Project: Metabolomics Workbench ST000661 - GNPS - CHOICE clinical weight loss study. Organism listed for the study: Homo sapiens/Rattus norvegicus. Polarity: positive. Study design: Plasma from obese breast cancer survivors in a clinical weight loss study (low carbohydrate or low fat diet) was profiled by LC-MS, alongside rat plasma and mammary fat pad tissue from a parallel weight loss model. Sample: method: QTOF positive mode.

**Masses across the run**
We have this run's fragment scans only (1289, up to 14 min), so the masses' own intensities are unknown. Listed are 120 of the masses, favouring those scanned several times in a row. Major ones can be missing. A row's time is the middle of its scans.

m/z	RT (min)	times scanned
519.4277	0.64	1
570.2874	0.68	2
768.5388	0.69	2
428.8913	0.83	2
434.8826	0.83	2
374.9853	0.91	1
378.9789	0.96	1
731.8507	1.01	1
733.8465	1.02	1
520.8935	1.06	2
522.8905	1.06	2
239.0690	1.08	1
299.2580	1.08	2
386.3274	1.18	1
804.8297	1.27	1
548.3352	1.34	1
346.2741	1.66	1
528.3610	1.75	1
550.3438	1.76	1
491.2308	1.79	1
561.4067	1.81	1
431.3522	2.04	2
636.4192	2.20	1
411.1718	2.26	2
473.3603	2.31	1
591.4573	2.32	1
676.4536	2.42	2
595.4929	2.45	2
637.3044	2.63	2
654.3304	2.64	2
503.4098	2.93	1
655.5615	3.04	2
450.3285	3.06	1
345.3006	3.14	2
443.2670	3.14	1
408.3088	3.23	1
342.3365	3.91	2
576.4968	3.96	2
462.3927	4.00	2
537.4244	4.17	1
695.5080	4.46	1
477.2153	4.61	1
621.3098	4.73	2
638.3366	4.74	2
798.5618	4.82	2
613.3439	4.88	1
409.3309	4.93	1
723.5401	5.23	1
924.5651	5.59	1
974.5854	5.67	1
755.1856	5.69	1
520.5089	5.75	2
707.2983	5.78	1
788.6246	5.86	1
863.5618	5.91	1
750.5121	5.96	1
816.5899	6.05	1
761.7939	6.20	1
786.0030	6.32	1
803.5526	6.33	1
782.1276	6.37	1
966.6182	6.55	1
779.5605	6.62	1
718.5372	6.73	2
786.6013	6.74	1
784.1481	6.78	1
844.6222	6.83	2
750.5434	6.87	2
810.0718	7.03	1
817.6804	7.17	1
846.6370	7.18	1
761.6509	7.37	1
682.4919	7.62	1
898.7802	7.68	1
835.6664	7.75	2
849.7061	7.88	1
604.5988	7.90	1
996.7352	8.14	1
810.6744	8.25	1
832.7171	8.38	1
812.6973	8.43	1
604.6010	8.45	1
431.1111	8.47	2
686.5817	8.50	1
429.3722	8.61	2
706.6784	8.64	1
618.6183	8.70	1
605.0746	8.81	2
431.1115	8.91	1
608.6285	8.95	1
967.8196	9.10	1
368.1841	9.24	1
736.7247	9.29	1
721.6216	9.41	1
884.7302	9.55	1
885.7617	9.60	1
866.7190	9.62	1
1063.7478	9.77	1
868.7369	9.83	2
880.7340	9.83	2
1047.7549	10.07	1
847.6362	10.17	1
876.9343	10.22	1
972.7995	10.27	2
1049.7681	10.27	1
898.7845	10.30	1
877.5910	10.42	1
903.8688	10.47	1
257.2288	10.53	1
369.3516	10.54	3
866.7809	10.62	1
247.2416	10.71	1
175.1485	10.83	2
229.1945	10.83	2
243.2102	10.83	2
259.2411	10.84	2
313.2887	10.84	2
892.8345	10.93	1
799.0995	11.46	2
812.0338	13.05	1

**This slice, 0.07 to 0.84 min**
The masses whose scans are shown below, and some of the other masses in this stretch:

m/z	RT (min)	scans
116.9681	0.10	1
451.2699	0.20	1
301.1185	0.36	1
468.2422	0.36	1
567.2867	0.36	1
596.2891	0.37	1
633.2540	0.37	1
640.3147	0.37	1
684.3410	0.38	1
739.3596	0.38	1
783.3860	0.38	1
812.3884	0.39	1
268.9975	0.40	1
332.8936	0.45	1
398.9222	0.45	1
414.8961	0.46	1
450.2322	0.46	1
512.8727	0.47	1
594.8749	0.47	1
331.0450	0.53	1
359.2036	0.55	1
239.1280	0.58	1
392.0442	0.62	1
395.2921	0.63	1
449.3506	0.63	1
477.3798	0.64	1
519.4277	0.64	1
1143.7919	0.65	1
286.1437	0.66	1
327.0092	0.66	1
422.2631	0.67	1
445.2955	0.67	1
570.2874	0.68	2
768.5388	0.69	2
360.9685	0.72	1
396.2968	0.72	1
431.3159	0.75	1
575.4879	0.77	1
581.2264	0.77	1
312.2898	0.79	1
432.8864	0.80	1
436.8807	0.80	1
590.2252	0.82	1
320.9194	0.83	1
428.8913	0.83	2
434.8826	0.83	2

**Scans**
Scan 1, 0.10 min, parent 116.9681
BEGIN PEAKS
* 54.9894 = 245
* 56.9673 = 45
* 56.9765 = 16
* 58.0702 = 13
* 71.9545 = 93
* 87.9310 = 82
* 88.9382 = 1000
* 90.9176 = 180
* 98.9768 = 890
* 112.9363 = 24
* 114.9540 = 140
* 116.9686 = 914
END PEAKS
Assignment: Reads as inorganic or metal-containing ion. Estimated probability 0.80.

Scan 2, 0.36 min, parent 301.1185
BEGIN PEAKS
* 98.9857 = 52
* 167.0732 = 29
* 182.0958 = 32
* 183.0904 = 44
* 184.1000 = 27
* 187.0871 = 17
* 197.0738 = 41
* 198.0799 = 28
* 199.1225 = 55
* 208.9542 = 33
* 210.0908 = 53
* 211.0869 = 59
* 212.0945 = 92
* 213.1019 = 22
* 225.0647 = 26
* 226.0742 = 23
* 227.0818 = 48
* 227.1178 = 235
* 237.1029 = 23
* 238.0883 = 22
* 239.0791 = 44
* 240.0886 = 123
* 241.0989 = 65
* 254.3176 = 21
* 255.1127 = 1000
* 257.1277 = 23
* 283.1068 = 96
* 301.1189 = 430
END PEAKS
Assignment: Ion formula C16H17N2O4+; adduct and structure open. May be an in-source fragment. Estimated probability 1.00.
Fragment ions: 301.1189 = C16H17N2O4+ (precursor); 255.1127 = C15H15N2O2+; 241.0989 = C14H13N2O2+; 227.1178 = C14H15N2O+; 227.0818 = C13H11N2O2+; 211.0869 = C13H11N2O+

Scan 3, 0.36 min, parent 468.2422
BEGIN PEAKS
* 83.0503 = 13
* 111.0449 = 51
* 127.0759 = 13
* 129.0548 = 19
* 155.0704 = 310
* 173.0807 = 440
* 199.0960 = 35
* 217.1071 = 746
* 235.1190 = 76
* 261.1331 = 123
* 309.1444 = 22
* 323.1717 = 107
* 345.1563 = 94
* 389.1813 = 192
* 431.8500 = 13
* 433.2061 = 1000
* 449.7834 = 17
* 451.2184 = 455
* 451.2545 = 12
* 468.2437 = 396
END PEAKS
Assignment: Likely formula C20H34O11 ([M+NH4]+, ion C20H38NO11+). Estimated probability 0.92. Class: Carboxylic acids and derivatives.
Fragment ions: 468.2437 = C20H38NO11+ (precursor); 451.2184 = C20H35O11+; 433.2061 = C20H33O10+; 389.1813 = C18H29O9+; 323.1717 = C14H27O8+; 261.1331 = C12H21O6+; 235.1190 = C10H19O6+; 217.1071 = C10H17O5+; 173.0807 = C8H13O4+; 155.0704 = C8H11O3+; 111.0449 = C6H7O2+
Structure candidates for C20H34O11 [M+NH4]+, most likely first: O=C(O)CCCCC(=O)OCCOCCOC(=O)CCCCC(=O)OCCOCCO (in silico) (11%); something else (89%)

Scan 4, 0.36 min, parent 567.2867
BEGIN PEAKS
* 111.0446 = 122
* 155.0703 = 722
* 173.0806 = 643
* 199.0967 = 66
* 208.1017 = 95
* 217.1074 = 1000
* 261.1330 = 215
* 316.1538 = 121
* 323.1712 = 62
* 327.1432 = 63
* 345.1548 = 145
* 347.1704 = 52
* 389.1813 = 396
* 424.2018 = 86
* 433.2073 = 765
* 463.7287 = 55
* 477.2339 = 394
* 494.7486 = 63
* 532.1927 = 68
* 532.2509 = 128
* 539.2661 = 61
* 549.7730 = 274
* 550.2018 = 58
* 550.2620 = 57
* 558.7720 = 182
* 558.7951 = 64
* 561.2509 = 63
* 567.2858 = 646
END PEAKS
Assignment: Losses from the precursor: H2O + NH3 to 532.2509. Fragments with one fitting formula: 111.0446 C6H7O2+. No confident formula. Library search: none.

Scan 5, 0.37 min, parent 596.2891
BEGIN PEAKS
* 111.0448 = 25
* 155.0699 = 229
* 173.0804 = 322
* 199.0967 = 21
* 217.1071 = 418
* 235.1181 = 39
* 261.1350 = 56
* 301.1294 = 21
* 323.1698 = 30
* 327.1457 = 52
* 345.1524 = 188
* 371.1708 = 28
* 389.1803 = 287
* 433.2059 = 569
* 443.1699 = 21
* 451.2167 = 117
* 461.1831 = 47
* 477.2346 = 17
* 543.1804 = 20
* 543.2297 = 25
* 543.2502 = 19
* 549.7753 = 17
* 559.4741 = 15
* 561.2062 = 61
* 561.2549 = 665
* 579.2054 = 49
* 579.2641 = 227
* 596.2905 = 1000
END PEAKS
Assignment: Best ion formula, uncertain: C26H46NO14+. Estimated probability 0.54.
Fragment ions: 596.2905 = C26H46NO14+ (precursor); 579.2641 = C26H43O14+; 561.2549 = C26H41O13+; 451.2167 = C20H35O11+; 389.1803 = C18H29O9+; 371.1708 = C18H27O8+; 327.1457 = C16H23O7+; 323.1698 = C14H27O8+; 261.1350 = C12H21O6+; 235.1181 = C10H19O6+; 217.1071 = C10H17O5+; 173.0804 = C8H13O4+; 155.0699 = C8H11O3+
Structure candidates for C26H42O14 [M+NH4]+, most likely first: O=C(O)CCCCC(=O)OCCOCCOC(=O)CCCCC(=O)OCCOCCOC(=O)CCCCC(=O)O (in silico) (22%); something else (78%)

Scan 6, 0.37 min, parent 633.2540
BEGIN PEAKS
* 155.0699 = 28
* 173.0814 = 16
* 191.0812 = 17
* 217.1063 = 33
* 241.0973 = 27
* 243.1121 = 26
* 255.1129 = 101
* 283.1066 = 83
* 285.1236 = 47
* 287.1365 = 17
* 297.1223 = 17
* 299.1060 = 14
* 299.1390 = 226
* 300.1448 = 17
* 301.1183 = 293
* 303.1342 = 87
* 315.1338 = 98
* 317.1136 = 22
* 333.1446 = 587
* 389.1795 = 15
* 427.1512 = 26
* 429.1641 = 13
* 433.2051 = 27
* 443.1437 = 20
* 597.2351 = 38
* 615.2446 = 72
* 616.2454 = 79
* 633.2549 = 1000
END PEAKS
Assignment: Likely formula C33H36N4O9 ([M+H]+, ion C33H37N4O9+). Estimated probability 0.91. Class: Tetrapyrroles and derivatives.
Fragment ions: 633.2549 = C33H37N4O9+ (precursor); 615.2446 = C33H35N4O8+; 597.2351 = C33H33N4O7+; 427.1512 = C22H23N2O7+; 333.1446 = C17H21N2O5+; 315.1338 = C17H19N2O4+; 303.1342 = C16H19N2O4+; 301.1183 = C16H17N2O4+; 299.1390 = C17H19N2O3+; 285.1236 = C16H17N2O3+; 283.1066 = C13H17NO6+•; 255.1129 = C15H15N2O2+; 241.0973 = C14H13N2O2+; 155.0699 = C8H11O3+

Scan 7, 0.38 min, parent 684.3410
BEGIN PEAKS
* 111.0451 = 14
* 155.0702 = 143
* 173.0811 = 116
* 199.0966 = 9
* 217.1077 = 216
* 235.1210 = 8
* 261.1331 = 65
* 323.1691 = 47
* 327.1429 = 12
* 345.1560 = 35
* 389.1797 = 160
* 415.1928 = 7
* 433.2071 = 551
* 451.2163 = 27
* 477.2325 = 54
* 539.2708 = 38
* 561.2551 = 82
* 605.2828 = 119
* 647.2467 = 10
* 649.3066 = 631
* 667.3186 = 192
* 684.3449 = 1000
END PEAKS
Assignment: Likely formula C30H50O16 ([M+NH4]+, ion C30H54NO16+). Estimated probability 0.96.
Fragment ions: 684.3449 = C30H54NO16+ (precursor); 667.3186 = C30H51O16+; 649.3066 = C30H49O15+; 605.2828 = C28H45O14+; 539.2708 = C24H43O13+; 477.2325 = C22H37O11+; 433.2071 = C20H33O10+; 345.1560 = C16H25O8+; 261.1331 = C12H21O6+; 217.1077 = C10H17O5+; 173.0811 = C8H13O4+; 155.0702 = C8H11O3+
Structure candidates for C30H50O16 [M+NH4]+, most likely first: O=C(O)CCCCC(=O)OCCOCCOC(=O)CCCCC(=O)OCCOCCOC(=O)CCCCC(=O)OCCOCCO (in silico) (20%); something else (80%)

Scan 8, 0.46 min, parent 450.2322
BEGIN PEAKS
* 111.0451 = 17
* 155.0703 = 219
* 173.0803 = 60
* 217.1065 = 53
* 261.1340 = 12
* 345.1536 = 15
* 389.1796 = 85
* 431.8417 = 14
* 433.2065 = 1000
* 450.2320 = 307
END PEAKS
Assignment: [M+NH4]+ of C20H32O10, probably 1,4,7,14,17,20-hexaoxacyclohexacosane-8,13,21,26-tetrone, O=C1CCCCC(=O)OCCOCCOC(=O)CCCCC(=O)OCCOCCO1. Estimated probability 0.74. Class: Carboxylic acids and derivatives.
Fragment ions: 450.2320 = C20H36NO10+ (precursor); 433.2065 = C20H33O10+; 155.0703 = C8H11O3+
Structure candidates for C20H32O10 [M+NH4]+, most likely first: 1,4,7,14,17,20-hexaoxacyclohexacosane-8,13,21,26-tetrone, O=C1CCCCC(=O)OCCOCCOC(=O)CCCCC(=O)OCCOCCO1 (74%); something else (26%)

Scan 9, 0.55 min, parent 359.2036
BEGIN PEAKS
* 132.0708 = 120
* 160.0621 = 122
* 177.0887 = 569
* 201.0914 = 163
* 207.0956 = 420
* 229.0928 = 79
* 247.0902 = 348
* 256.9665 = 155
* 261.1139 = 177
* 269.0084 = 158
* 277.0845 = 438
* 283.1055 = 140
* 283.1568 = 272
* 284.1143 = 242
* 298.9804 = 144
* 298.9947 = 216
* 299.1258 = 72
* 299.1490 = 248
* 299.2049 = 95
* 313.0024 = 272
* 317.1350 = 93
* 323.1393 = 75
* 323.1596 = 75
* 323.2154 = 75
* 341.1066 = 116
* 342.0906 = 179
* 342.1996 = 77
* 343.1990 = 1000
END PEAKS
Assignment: No confident formula. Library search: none.

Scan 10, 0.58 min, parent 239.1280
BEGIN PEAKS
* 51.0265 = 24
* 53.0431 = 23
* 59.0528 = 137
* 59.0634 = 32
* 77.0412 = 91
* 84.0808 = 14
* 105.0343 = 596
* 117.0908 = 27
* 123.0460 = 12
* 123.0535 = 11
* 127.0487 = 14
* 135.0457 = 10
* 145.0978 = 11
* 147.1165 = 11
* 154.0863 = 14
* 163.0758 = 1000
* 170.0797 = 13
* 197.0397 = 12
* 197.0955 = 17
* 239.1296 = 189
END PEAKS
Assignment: Likely formula C13H18O4 ([M+H]+, ion C13H19O4+). Estimated probability 0.98. Class: Benzene and substituted derivatives.
Fragment ions: 239.1296 = C13H19O4+ (precursor); 163.0758 = C10H11O2+; 105.0343 = C7H5O+
Structure candidates for C13H18O4 [M+H]+, most likely first: 1-(2-hydroxypropoxy)propan-2-yl benzoate, CC(O)COCC(C)OC(=O)c1ccccc1 (18%); 1-(1-hydroxypropan-2-yloxy)propan-2-yl benzoate, CC(CO)OCC(C)OC(=O)c1ccccc1 (5%); 2-(2-hydroxypropoxy)propyl benzoate, CC(O)COC(C)COC(=O)c1ccccc1 (3%); 3-(3-hydroxypropoxy)propyl benzoate, O=C(OCCCOCCCO)c1ccccc1 (3%); something else (71%)

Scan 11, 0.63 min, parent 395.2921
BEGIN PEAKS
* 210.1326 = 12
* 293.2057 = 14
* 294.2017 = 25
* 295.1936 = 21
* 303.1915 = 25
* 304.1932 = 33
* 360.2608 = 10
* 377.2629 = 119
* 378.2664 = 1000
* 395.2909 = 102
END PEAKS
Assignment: Best ion formula, uncertain: C21H37N4O3+. The selected precursor is its M+2 isotope peak.

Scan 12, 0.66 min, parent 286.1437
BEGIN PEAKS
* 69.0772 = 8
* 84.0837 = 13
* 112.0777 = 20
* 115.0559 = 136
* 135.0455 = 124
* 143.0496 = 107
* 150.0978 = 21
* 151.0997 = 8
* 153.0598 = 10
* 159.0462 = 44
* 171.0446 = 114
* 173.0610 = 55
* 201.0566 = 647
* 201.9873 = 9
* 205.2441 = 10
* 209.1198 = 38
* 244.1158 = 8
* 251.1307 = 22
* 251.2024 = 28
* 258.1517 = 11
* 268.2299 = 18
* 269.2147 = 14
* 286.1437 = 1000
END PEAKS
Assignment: Best ion formula, uncertain: C17H20NO3+. The call may need more than this one scan.

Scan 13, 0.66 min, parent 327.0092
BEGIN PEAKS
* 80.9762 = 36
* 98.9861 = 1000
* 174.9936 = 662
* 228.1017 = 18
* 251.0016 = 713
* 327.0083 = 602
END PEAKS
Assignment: Best ion formula, uncertain: C9H19Cl3O4P+.

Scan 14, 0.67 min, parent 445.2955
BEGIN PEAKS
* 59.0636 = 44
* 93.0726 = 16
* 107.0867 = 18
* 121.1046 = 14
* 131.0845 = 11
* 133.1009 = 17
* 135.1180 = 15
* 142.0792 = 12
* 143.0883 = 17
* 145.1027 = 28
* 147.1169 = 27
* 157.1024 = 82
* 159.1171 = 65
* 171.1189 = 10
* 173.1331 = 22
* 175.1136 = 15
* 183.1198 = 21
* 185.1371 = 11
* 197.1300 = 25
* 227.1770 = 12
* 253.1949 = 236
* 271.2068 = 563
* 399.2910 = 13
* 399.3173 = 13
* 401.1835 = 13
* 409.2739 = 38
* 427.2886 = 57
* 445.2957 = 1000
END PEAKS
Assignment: Likely formula C27H40O5 ([M+H]+, ion C27H41O5+). Estimated probability 0.94. Class: Steroids and steroid derivatives.
Fragment ions: 445.2957 = C27H41O5+ (precursor); 409.2739 = C27H37O3+; 271.2068 = C19H27O+; 253.1949 = C19H25+; 159.1171 = C12H15+; 157.1024 = C12H13+; 147.1169 = C11H15+

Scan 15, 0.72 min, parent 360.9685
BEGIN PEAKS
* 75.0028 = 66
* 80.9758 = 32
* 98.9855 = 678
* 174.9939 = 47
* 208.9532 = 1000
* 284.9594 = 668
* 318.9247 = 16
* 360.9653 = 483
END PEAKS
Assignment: Reads as inorganic or metal-containing ion. Estimated probability 0.80.

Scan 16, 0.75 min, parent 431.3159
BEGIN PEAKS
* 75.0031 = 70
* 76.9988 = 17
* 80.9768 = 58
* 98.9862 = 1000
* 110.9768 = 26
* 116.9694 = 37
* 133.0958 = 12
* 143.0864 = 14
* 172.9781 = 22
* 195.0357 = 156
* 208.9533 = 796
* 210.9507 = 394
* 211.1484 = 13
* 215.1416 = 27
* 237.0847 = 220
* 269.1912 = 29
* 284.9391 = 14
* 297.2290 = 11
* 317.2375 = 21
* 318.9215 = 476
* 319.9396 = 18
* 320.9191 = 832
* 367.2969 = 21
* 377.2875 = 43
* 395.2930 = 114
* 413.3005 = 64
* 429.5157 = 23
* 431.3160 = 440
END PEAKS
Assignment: Best ion formula, uncertain: C27H43O4+. A better scan would help confirm this. Some main peaks are unassigned, so the spectrum may be mixed.

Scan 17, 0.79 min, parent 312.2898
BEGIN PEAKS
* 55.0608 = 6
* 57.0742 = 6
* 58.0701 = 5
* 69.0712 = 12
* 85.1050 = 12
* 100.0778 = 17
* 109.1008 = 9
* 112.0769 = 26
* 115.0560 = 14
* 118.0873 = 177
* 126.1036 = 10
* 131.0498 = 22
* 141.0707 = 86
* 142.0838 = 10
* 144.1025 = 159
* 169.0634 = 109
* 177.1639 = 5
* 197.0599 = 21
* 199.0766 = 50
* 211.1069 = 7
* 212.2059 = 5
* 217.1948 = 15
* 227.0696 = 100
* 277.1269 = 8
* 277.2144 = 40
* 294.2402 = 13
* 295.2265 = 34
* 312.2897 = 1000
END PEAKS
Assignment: Likely formula C19H37NO2 ([M+H]+, ion C19H38NO2+).

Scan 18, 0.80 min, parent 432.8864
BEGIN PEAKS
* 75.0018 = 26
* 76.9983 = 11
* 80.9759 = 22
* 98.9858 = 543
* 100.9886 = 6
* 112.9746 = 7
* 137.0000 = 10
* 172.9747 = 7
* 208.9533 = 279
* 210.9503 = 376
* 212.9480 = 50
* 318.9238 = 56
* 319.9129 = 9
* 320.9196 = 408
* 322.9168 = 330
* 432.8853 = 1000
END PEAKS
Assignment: Reads as inorganic or metal-containing ion. Estimated probability 0.80.

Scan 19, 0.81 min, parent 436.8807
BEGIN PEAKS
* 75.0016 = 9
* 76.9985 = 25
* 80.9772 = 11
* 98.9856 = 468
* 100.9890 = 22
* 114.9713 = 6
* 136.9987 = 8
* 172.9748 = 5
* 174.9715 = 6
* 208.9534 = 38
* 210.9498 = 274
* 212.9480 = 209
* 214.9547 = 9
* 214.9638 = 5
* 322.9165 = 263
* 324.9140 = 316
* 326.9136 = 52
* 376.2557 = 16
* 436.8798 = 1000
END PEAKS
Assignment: Reads as inorganic or metal-containing ion. Estimated probability 0.80.

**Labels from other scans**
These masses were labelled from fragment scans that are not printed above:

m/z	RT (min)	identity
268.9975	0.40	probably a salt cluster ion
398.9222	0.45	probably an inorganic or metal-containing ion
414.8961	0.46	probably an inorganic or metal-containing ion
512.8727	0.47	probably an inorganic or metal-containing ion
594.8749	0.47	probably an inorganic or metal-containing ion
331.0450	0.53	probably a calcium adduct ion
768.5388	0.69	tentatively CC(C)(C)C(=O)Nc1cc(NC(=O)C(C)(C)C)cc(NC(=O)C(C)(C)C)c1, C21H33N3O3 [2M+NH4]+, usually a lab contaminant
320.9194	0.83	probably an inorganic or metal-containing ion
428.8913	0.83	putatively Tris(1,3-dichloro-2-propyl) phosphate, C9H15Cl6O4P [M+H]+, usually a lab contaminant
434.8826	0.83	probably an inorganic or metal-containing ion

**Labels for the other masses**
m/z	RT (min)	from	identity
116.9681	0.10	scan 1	probably an inorganic or metal-containing ion
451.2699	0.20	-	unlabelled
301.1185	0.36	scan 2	C16H17N2O4+
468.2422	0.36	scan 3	probably C20H34O11 [M+NH4]+
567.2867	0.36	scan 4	unlabelled
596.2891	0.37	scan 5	tentatively C26H46NO14+
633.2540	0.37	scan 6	probably C33H36N4O9 [M+H]+
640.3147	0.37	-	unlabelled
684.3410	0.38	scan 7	probably C30H50O16 [M+NH4]+
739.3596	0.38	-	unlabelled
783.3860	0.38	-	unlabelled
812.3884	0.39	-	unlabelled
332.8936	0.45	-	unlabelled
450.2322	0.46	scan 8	likely 1,4,7,14,17,20-hexaoxacyclohexacosane-8,13,21,26-tetrone, C20H32O10 [M+NH4]+, usually a lab contaminant
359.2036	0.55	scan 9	unlabelled
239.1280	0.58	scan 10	probably C13H18O4 [M+H]+
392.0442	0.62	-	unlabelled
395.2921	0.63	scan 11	perhaps an isotope peak of C21H37N4O3+
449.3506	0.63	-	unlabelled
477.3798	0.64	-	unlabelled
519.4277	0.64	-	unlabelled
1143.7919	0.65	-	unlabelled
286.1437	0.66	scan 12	tentatively C17H20NO3+
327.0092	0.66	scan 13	tentatively C9H19Cl3O4P+
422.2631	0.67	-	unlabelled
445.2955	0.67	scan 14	probably C27H40O5 [M+H]+
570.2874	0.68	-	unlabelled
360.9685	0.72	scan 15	probably an inorganic or metal-containing ion
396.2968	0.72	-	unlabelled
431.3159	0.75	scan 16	tentatively C27H43O4+ (the spectrum may be mixed)
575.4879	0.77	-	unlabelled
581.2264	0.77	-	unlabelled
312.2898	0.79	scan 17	probably C19H37NO2 [M+H]+
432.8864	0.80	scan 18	probably an inorganic or metal-containing ion
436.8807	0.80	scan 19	probably an inorganic or metal-containing ion
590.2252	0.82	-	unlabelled